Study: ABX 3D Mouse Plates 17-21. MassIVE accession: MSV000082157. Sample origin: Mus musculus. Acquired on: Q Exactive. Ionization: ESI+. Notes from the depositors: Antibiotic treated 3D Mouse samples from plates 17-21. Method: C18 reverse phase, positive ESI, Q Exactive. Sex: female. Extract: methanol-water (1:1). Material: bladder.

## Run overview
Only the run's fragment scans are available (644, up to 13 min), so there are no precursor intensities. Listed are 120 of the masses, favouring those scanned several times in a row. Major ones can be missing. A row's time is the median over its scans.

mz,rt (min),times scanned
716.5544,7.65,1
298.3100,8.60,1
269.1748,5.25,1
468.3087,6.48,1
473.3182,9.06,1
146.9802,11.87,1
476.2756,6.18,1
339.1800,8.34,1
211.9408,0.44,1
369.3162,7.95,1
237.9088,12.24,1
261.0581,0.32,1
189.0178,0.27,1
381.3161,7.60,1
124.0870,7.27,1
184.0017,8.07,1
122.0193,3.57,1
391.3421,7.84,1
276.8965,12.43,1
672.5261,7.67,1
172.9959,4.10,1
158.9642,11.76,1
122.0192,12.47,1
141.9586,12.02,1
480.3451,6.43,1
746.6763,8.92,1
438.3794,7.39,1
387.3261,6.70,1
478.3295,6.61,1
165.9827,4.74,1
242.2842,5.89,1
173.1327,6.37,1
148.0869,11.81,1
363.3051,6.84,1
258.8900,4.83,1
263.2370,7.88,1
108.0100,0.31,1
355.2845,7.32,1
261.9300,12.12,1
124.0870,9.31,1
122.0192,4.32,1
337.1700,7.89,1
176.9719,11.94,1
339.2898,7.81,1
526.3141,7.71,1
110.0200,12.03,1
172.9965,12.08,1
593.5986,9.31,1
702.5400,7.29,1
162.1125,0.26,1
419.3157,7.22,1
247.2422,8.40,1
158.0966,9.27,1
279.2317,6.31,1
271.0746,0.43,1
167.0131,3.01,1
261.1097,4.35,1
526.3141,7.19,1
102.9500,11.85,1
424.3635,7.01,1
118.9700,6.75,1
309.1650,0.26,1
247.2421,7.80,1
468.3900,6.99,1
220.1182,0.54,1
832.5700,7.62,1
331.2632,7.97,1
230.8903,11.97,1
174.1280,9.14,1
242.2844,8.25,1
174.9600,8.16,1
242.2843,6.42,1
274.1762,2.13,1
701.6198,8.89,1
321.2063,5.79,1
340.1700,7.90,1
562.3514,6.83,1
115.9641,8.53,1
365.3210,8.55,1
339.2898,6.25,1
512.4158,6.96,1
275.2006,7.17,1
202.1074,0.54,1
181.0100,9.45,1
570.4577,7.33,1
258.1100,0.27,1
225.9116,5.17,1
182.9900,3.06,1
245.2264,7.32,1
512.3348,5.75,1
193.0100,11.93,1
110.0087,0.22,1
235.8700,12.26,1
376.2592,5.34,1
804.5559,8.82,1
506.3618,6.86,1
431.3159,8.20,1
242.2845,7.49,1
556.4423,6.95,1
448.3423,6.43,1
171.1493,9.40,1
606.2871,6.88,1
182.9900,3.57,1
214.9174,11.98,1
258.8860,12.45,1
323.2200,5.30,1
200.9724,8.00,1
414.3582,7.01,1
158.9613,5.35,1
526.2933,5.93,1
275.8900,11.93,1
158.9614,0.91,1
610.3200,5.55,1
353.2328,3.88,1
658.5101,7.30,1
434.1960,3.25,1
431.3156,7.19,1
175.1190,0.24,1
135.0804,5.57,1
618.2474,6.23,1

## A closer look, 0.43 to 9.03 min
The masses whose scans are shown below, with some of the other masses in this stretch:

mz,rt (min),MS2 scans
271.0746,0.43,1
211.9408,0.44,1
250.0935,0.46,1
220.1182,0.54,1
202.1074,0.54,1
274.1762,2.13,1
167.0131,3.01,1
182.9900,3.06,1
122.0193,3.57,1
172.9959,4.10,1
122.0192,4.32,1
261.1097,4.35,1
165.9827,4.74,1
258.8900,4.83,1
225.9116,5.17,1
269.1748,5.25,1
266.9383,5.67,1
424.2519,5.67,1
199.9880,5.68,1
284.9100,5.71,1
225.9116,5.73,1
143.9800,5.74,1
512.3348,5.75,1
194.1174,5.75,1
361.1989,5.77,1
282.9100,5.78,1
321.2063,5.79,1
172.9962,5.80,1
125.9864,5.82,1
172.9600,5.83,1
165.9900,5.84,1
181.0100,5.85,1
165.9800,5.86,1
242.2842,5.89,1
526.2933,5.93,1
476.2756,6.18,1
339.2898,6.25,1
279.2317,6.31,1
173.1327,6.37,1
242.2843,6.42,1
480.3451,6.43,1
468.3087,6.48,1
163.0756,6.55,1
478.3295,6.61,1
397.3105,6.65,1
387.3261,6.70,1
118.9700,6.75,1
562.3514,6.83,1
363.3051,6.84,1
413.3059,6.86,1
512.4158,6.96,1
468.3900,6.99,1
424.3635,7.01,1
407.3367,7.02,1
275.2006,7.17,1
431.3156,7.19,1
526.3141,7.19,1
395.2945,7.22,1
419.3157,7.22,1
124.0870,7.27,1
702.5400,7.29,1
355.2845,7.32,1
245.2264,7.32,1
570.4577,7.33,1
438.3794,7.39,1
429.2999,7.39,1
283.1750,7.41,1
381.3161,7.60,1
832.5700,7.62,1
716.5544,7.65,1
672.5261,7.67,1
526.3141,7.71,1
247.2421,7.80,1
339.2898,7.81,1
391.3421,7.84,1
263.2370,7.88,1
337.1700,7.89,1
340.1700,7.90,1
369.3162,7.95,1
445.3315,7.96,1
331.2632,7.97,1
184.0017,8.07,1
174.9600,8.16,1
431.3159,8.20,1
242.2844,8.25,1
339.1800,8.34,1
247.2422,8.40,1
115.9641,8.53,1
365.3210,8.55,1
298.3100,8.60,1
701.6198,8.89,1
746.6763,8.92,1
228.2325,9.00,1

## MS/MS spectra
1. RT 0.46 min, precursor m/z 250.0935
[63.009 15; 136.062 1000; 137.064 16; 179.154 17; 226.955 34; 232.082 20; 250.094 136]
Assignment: Ion formula C10H12N5O3+; adduct and structure open.
Fragment ions: 136.062: C5H6N5+ (C5H6O3 lost); 250.094: precursor

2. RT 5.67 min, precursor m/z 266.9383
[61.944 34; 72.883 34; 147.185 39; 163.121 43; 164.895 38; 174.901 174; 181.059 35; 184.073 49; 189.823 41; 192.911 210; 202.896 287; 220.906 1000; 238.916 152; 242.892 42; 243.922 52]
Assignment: Likely inorganic or metal-containing ion.

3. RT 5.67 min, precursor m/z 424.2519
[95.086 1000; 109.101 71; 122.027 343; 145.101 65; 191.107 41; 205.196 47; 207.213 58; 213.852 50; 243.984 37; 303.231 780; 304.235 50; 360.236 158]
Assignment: Tentative composition C23H38NO4S+.
Fragment ions: 95.086: C7H11+; 109.101: C8H13+; 122.027: C3H8NO2S+; 145.101: C11H13+; 191.107: C12H15O2+; 205.196: C15H25+; 303.231: C20H31O2+ (C3H7NO2S lost); 360.236: C22H34NOS+ (CH2O2 + H2O lost)

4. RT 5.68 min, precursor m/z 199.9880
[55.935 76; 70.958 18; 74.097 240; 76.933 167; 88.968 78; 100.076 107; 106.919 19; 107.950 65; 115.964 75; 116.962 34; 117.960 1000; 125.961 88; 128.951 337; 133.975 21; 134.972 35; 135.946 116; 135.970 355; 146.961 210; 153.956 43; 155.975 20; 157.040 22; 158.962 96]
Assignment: Likely inorganic or metal-containing ion.

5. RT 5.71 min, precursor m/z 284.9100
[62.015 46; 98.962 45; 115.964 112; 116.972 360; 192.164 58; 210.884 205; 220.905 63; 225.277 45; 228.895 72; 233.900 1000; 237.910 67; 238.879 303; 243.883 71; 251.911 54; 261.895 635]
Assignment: Likely inorganic or metal-containing ion.

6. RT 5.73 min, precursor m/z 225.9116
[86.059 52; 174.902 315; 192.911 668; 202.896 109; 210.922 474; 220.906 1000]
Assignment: Likely inorganic or metal-containing ion.

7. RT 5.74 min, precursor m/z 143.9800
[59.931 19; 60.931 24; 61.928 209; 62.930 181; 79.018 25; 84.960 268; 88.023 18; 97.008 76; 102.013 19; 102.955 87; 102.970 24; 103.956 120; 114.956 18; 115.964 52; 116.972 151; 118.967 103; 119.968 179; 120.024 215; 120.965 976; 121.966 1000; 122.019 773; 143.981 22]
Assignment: Likely inorganic or metal-containing ion.

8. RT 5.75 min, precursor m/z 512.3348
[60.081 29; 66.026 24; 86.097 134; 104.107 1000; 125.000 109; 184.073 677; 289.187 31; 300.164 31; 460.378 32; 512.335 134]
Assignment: Tentatively the lipid LPC 16:0;O (C24H50NO8P, [M+H]+).
Fragment ions: 86.097: C5H12N+; 104.107: C5H14NO+; 125.000: C2H6O4P+; 184.073: C5H15NO4P+; 512.335: precursor

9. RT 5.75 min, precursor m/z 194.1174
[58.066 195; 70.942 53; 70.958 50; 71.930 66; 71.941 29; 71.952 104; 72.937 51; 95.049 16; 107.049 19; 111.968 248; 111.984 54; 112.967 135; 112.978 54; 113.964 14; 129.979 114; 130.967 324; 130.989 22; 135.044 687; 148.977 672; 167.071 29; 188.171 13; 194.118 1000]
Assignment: Tentatively (4-carboxyphenyl)methyl-trimethylazanium, C[N+](C)(C)Cc1ccc(C(=O)O)cc1 (C11H16NO2, [M]+).

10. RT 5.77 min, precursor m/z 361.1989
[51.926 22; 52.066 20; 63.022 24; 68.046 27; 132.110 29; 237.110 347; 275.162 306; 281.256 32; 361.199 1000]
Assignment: Ion formula C19H30NaO5+; adduct and structure open. This scan alone may not settle the call.
Candidates for C19H30O5 [M+Na]+, with the chance of each: Lapiferine, CC=CC(=O)OC1CC2OC2C(O)C2(C)CCC(O)(C(C)C)C12C 10%; something else 90%
Fragment ions: 63.022: C5H3+; 237.110: C11H18NaO4+ (C8H12O lost); 275.162: C15H24NaO3+ (C4H6O2 lost); 361.199: precursor

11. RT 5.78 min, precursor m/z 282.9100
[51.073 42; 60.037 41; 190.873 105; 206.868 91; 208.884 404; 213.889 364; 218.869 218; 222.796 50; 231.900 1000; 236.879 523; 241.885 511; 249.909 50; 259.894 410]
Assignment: Likely inorganic or metal-containing ion.

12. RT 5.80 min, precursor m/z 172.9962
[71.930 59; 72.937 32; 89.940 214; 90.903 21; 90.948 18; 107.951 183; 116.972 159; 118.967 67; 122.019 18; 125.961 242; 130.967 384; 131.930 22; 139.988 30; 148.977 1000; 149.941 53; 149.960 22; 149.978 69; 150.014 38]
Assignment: Likely inorganic or metal-containing ion.

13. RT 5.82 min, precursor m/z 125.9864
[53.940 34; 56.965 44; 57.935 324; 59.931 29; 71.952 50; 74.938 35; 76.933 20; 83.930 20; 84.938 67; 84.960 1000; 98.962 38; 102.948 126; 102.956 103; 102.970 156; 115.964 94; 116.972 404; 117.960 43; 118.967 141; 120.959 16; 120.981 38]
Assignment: Likely inorganic or metal-containing ion.

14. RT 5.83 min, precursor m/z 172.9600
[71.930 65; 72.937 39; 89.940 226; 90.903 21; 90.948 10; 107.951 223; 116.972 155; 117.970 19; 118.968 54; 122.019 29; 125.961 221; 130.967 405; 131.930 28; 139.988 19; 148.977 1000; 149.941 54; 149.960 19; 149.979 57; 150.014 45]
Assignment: Likely inorganic or metal-containing ion.

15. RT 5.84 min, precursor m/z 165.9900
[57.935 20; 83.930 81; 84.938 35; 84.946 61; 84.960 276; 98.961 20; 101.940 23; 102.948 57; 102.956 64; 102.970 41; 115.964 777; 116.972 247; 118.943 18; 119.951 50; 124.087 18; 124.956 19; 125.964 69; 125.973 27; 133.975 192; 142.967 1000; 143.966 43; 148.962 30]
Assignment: Likely inorganic or metal-containing ion.

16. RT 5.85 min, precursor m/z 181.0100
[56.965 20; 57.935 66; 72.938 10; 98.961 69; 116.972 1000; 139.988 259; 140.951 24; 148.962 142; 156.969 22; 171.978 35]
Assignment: Likely inorganic or metal-containing ion.

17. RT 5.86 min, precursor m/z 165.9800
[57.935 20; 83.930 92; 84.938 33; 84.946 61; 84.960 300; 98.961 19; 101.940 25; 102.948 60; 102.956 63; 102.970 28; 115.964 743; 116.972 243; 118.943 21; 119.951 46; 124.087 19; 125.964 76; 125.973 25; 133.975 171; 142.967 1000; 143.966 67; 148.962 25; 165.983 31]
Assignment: Likely inorganic or metal-containing ion.

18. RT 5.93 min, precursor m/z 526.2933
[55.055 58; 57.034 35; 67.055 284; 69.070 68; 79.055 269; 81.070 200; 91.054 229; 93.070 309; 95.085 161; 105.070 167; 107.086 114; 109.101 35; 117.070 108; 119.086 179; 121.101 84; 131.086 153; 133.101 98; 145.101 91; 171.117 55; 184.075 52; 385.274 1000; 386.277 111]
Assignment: Ion formula C27H45NO7P+; adduct and structure open. Likely class: Glycerophospholipids.
Fragment ions: 55.055: C4H7+; 67.055: C5H7+; 69.070: C5H9+; 79.055: C6H7+; 81.070: C6H9+; 91.054: C7H7+; 93.070: C7H9+; 95.085: C7H11+; 105.070: C8H9+; 107.086: C8H11+; 117.070: C9H9+; 119.086: C9H11+; 121.101: C9H13+; 131.086: C10H11+; 133.101: C10H13+; 145.101: C11H13+; 171.117: C13H15+; 184.075: C12H10NO+; 385.274: C25H37O3+ (C2H8NO4P lost)

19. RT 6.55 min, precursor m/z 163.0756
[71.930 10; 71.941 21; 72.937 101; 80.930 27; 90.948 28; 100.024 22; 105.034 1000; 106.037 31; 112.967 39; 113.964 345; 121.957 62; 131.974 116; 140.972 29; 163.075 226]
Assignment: Ion formula C10H11O2+; adduct and structure open.
Fragment ions: 105.034: C7H5O+ (C3H6O lost); 163.075: precursor

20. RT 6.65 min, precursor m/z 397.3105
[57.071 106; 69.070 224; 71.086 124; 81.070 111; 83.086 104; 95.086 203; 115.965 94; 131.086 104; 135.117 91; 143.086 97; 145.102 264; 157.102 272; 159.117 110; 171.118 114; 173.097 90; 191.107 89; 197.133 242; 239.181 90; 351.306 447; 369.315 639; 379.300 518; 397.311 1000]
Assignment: Ion formula C27H41O2+; adduct and structure open. Likely class: Steroids and steroid derivatives.
Fragment ions: 57.071: C4H9+; 69.070: C5H9+; 71.086: C5H11+; 81.070: C6H9+; 83.086: C6H11+; 95.086: C7H11+; 131.086: C10H11+; 135.117: C10H15+; 143.086: C11H11+; 145.102: C11H13+; 159.117: C12H15+; 171.118: C13H15+; 191.107: C12H15O2+; 197.133: C15H17+; 369.315: C26H41O+ (CO lost); 379.300: C27H39O+ (H2O lost); 397.311: precursor

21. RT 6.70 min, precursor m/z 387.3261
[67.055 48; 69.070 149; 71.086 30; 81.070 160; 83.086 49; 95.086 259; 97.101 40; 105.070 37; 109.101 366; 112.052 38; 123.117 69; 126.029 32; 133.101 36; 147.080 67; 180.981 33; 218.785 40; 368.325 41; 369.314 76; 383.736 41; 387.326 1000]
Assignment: Ion formula C26H43O2+; adduct and structure open.
Fragment ions: 67.055: C5H7+; 69.070: C5H9+; 71.086: C5H11+; 81.070: C6H9+; 83.086: C6H11+; 95.086: C7H11+; 97.101: C7H13+; 105.070: C8H9+; 109.101: C8H13+; 123.117: C9H15+; 133.101: C10H13+; 147.080: C10H11O+; 387.326: precursor

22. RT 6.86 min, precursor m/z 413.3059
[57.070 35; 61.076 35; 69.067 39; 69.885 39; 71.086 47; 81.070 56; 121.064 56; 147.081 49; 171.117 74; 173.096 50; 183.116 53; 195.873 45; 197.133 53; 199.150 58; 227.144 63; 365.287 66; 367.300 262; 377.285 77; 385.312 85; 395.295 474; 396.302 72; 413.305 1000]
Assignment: Tentative composition C27H41O3+.
Fragment ions: 57.070: C4H9+; 71.086: C5H11+; 81.070: C6H9+; 121.064: C8H9O+; 147.081: C10H11O+; 171.117: C13H15+; 173.096: C12H13O+; 183.116: C14H15+; 197.133: C15H17+; 227.144: C16H19O+ (C11H22O2 lost); 367.300: C26H39O+ (CH2O2 lost); 377.285: C27H37O+ (2 H2O lost); 395.295: C27H39O2+ (H2O lost); 413.305: precursor

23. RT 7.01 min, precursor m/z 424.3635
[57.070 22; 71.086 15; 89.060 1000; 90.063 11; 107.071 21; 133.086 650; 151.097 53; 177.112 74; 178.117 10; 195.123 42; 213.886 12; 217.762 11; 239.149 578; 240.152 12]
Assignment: Likely Laureth-5, CCCCCCCCCCCCOCCOCCOCCOCCOCCO or a close isomer (C22H46O6, [M+NH4]+). Likely class: Organooxygen compounds.
Candidates for C22H46O6 [M+NH4]+, with the chance of each: Laureth-5, CCCCCCCCCCCCOCCOCCOCCOCCOCCO 49%; CCCCCCCCCCC(C)OCCOCCOCCOCCOCCO 17%; CCCCCCCCCC(CC)OCCOCCOCCOCCOCCO 9%; CCCCCCCC(CCCC)OCCOCCOCCOCCOCCO 4%; something else 21%
Fragment ions: 151.097: C6H15O4+; 195.123: C8H19O5+; 239.149: C10H23O6+ (C12H27N lost)

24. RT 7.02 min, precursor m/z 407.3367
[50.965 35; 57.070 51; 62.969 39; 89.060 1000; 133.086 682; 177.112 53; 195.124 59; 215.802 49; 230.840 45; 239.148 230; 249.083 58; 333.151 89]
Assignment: Comes out with scan 23, and together they fit one molecule, C22H46O6, as [M+NH4]+ there and [M+H]+ here. Formula C22H46O6, ion [M+H]+. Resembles Laureth-5 (CCCCCCCCCCCCOCCOCCOCCOCCOCCO) but not peak for peak; possibly an isomer. Branching and double-bond position are not determined by this spectrum. (Organooxygen compounds).
Fragment ions: 57.070: C4H9+; 239.148: C10H23O6+ (C12H24 lost)

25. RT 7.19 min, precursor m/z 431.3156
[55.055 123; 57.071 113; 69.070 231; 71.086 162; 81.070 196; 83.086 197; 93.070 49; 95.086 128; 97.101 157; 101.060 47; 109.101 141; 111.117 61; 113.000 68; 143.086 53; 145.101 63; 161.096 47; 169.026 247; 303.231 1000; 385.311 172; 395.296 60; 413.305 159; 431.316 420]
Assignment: Ion formula C27H43O4+; adduct and structure open.
Fragment ions: 55.055: C4H7+; 57.071: C4H9+; 69.070: C5H9+; 71.086: C5H11+; 81.070: C6H9+; 83.086: C6H11+; 93.070: C7H9+; 95.086: C7H11+; 97.101: C7H13+; 101.060: C5H9O2+; 109.101: C8H13+; 111.117: C8H15+; 143.086: C11H11+; 145.101: C11H13+; 161.096: C11H13O+; 303.231: C20H31O2+ (C7H12O2 lost); 385.311: C26H41O2+ (CH2O2 lost); 395.296: C27H39O2+ (2 H2O lost); 413.305: C27H41O3+ (H2O lost); 431.316: precursor

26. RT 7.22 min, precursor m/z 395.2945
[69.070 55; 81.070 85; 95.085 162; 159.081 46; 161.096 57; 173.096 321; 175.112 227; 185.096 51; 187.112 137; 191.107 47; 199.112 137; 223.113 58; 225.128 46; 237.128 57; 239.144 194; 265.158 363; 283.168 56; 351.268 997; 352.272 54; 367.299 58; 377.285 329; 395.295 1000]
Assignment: Ion formula C27H39O2+; adduct and structure open.
Candidates for C27H42O4 [M+H-2H2O]+, with the chance of each: CC(C)CCCC(C)C1CCC2(O)C3=CC(=O)C4(O)CC(O)CCC4(C)C3=CCC12C (in silico) 7%; CC(C)CCCC(C)C1C=CC2C3=CC(=O)C4(O)CC(O)CCC4(C)C3(O)CCC21C (in silico) 3%; something else 90%
Fragment ions: 69.070: C5H9+; 81.070: C6H9+; 95.085: C7H11+; 159.081: C11H11O+; 161.096: C11H13O+; 173.096: C12H13O+; 175.112: C12H15O+; 185.096: C13H13O+; 187.112: C13H15O+; 191.107: C12H15O2+; 199.112: C14H15O+ (C13H24O lost); 223.113: C16H15O+ (C11H24O lost); 225.128: C16H17O+ (C11H22O lost); 237.128: C17H17O+ (C10H22O lost); 265.158: C19H21O+ (C8H18O lost); 351.268: C25H35O+ (C2H4O lost); 367.299: C26H39O+ (CO lost); 377.285: C27H37O+ (H2O lost); 395.295: precursor

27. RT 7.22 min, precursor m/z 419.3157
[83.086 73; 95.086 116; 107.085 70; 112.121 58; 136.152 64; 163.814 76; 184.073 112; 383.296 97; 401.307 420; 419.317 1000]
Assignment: Tentative composition C26H43O4+.
Fragment ions: 83.086: C6H11+; 95.086: C7H11+; 107.085: C8H11+; 383.296: C26H39O2+ (2 H2O lost); 401.307: C26H41O3+ (H2O lost); 419.317: precursor

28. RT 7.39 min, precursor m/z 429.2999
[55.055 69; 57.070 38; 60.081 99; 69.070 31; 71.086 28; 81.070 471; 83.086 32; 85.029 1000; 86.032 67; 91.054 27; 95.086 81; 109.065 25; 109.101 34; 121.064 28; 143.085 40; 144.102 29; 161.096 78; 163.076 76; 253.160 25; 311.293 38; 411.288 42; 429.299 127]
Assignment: Ion formula C27H41O4+; adduct and structure open.
Fragment ions: 55.055: C4H7+; 81.070: C6H9+; 85.029: C4H5O2+; 95.086: C7H11+; 143.085: C11H11+; 161.096: C11H13O+; 163.076: C10H11O2+; 411.288: C27H39O3+ (H2O lost); 429.299: precursor

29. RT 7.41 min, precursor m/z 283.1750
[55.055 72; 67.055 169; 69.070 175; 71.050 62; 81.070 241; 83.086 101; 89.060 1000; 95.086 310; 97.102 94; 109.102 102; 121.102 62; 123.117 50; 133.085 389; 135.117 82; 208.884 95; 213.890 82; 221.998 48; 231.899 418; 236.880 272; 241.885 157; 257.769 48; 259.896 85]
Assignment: Ion formula C12H27O7+; adduct and structure open. Likely class: Organooxygen compounds. Possibly formed in the source.
Fragment ions: 55.055: C4H7+; 67.055: C5H7+; 69.070: C5H9+; 71.050: C4H7O+; 81.070: C6H9+; 83.086: C6H11+; 89.060: C4H9O2+ (C8H18O5 lost); 95.086: C7H11+; 97.102: C7H13+; 109.102: C8H13+; 123.117: C9H15+; 133.085: C6H13O3+ (C6H14O4 lost); 135.117: C10H15+

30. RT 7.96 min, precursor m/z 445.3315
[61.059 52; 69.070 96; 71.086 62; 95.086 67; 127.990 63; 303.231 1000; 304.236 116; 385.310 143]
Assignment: Tentative composition C28H45O4+.
Fragment ions: 69.070: C5H9+; 71.086: C5H11+; 95.086: C7H11+; 303.231: C20H31O2+ (C8H14O2 lost); 385.310: C26H41O2+ (C2H4O2 lost)

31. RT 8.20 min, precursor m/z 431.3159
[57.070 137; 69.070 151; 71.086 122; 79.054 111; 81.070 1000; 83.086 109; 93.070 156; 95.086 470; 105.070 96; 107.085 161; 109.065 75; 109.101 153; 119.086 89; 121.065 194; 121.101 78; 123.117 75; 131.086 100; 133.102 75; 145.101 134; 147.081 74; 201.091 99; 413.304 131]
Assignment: Ion formula C27H43O4+; adduct and structure open.
Fragment ions: 57.070: C4H9+; 69.070: C5H9+; 71.086: C5H11+; 79.054: C6H7+; 81.070: C6H9+; 83.086: C6H11+; 93.070: C7H9+; 95.086: C7H11+; 105.070: C8H9+; 107.085: C8H11+; 109.065: C7H9O+; 109.101: C8H13+; 119.086: C9H11+; 121.065: C8H9O+; 121.101: C9H13+; 123.117: C9H15+; 131.086: C10H11+; 133.102: C10H13+; 145.101: C11H13+; 147.081: C10H11O+; 201.091: C13H13O2+; 413.304: C27H41O3+ (H2O lost)

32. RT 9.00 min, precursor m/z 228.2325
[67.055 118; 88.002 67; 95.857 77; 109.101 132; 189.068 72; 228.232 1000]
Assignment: Ion formula C14H30NO+; adduct and structure open.
Fragment ions: 67.055: C5H7+; 109.101: C8H13+; 228.232: precursor

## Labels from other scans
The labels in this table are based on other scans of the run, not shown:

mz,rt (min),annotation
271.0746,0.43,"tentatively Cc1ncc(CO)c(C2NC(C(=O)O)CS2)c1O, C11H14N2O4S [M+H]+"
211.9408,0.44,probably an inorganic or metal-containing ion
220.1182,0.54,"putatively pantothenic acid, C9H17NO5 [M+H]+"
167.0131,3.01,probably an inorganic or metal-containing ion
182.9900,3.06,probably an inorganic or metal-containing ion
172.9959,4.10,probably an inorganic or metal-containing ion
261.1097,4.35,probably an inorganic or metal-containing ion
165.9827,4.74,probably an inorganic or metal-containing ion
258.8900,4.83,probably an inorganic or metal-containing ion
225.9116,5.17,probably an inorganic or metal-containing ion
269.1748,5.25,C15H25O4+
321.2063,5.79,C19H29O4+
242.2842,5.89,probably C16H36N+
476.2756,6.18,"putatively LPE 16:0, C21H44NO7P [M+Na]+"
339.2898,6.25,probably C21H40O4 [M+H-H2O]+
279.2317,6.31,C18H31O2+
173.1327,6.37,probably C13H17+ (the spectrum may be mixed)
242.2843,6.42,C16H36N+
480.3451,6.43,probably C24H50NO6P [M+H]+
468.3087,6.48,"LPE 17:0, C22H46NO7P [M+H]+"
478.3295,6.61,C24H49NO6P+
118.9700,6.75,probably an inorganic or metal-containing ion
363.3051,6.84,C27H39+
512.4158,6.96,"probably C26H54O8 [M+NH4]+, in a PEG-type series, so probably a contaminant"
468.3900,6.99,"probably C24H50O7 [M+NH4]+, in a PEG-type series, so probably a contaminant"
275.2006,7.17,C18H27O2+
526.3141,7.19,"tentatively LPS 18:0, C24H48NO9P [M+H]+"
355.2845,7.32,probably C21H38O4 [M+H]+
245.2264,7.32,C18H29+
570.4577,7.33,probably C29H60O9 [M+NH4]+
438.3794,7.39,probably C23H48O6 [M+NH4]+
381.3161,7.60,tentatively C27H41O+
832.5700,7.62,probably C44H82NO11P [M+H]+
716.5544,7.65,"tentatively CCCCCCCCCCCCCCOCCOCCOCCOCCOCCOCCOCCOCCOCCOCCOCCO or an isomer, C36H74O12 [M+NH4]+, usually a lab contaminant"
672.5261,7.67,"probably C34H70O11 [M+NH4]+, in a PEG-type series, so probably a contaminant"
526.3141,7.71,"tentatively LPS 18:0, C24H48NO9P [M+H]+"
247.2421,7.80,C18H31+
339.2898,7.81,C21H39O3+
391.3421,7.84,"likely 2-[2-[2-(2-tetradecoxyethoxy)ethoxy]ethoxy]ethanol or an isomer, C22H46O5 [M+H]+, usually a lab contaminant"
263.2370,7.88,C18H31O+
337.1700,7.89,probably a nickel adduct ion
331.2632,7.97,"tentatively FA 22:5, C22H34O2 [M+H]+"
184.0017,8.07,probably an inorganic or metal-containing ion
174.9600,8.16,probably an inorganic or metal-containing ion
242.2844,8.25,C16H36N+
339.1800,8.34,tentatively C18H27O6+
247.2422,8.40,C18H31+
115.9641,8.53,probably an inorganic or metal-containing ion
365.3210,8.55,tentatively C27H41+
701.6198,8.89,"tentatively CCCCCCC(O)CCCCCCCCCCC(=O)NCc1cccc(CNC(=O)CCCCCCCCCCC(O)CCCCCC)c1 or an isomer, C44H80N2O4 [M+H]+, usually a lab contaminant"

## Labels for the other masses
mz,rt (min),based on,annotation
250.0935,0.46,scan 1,C10H12N5O3+
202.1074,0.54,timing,probably [M+H-H2O]+ of the molecule that gives 220.1182 (putatively pantothenic acid)
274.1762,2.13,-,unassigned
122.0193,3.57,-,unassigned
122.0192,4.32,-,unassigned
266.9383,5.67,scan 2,probably an inorganic or metal-containing ion
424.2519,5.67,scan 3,tentatively C23H38NO4S+
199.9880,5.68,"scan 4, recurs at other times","probably an inorganic or metal-containing ion (perhaps background, or a peak's tail)"
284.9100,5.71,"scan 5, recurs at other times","probably an inorganic or metal-containing ion (perhaps background, or a peak's tail)"
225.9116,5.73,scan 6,probably an inorganic or metal-containing ion
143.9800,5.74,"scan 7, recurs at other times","probably an inorganic or metal-containing ion (perhaps background, or a peak's tail)"
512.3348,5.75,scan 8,"tentatively LPC 16:0;O, C24H50NO8P [M+H]+"
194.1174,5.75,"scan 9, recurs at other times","tentatively (4-carboxyphenyl)methyl-trimethylazanium, C11H16NO2 [M]+, usually a lab contaminant (perhaps background, or a peak's tail)"
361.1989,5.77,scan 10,probably C19H30NaO5+
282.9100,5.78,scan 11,probably an inorganic or metal-containing ion
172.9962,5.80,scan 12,probably an inorganic or metal-containing ion
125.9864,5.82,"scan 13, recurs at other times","probably an inorganic or metal-containing ion (perhaps background, or a peak's tail)"
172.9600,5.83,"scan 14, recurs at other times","probably an inorganic or metal-containing ion (perhaps background, or a peak's tail)"
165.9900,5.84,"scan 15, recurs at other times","probably an inorganic or metal-containing ion (perhaps background, or a peak's tail)"
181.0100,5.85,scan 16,probably an inorganic or metal-containing ion
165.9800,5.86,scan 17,probably an inorganic or metal-containing ion
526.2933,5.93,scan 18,C27H45NO7P+
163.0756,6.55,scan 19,C10H11O2+
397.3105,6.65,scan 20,C27H41O2+
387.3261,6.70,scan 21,C26H43O2+
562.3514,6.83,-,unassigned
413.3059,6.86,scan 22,tentatively C27H41O3+
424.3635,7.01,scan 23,"likely Laureth-5 or an isomer, C22H46O6 [M+NH4]+, usually a lab contaminant"
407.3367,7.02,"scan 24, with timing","probably [M+H]+ of the molecule that gives 424.3635 (likely Laureth-5 or an isomer), usually a lab contaminant"
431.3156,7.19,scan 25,C27H43O4+
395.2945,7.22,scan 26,C27H39O2+
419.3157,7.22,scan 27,tentatively C26H43O4+
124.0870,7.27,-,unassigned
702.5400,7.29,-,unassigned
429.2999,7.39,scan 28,C27H41O4+
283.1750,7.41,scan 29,C12H27O7+
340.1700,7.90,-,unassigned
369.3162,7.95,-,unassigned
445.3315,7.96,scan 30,tentatively C28H45O4+
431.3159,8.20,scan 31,C27H43O4+
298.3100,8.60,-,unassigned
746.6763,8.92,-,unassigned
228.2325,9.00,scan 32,C14H30NO+

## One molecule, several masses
- At 0.54 min, 2 masses probably come from one molecule, putatively pantothenic acid (C9H17NO5): 220.1182 [M+H]+ and 202.1074 [M+H-H2O]+.
- At 7.01 min, 2 masses probably come from one molecule, likely Laureth-5 or an isomer (C22H46O6), usually a lab contaminant: 424.3635 [M+NH4]+ and 407.3367 [M+H]+.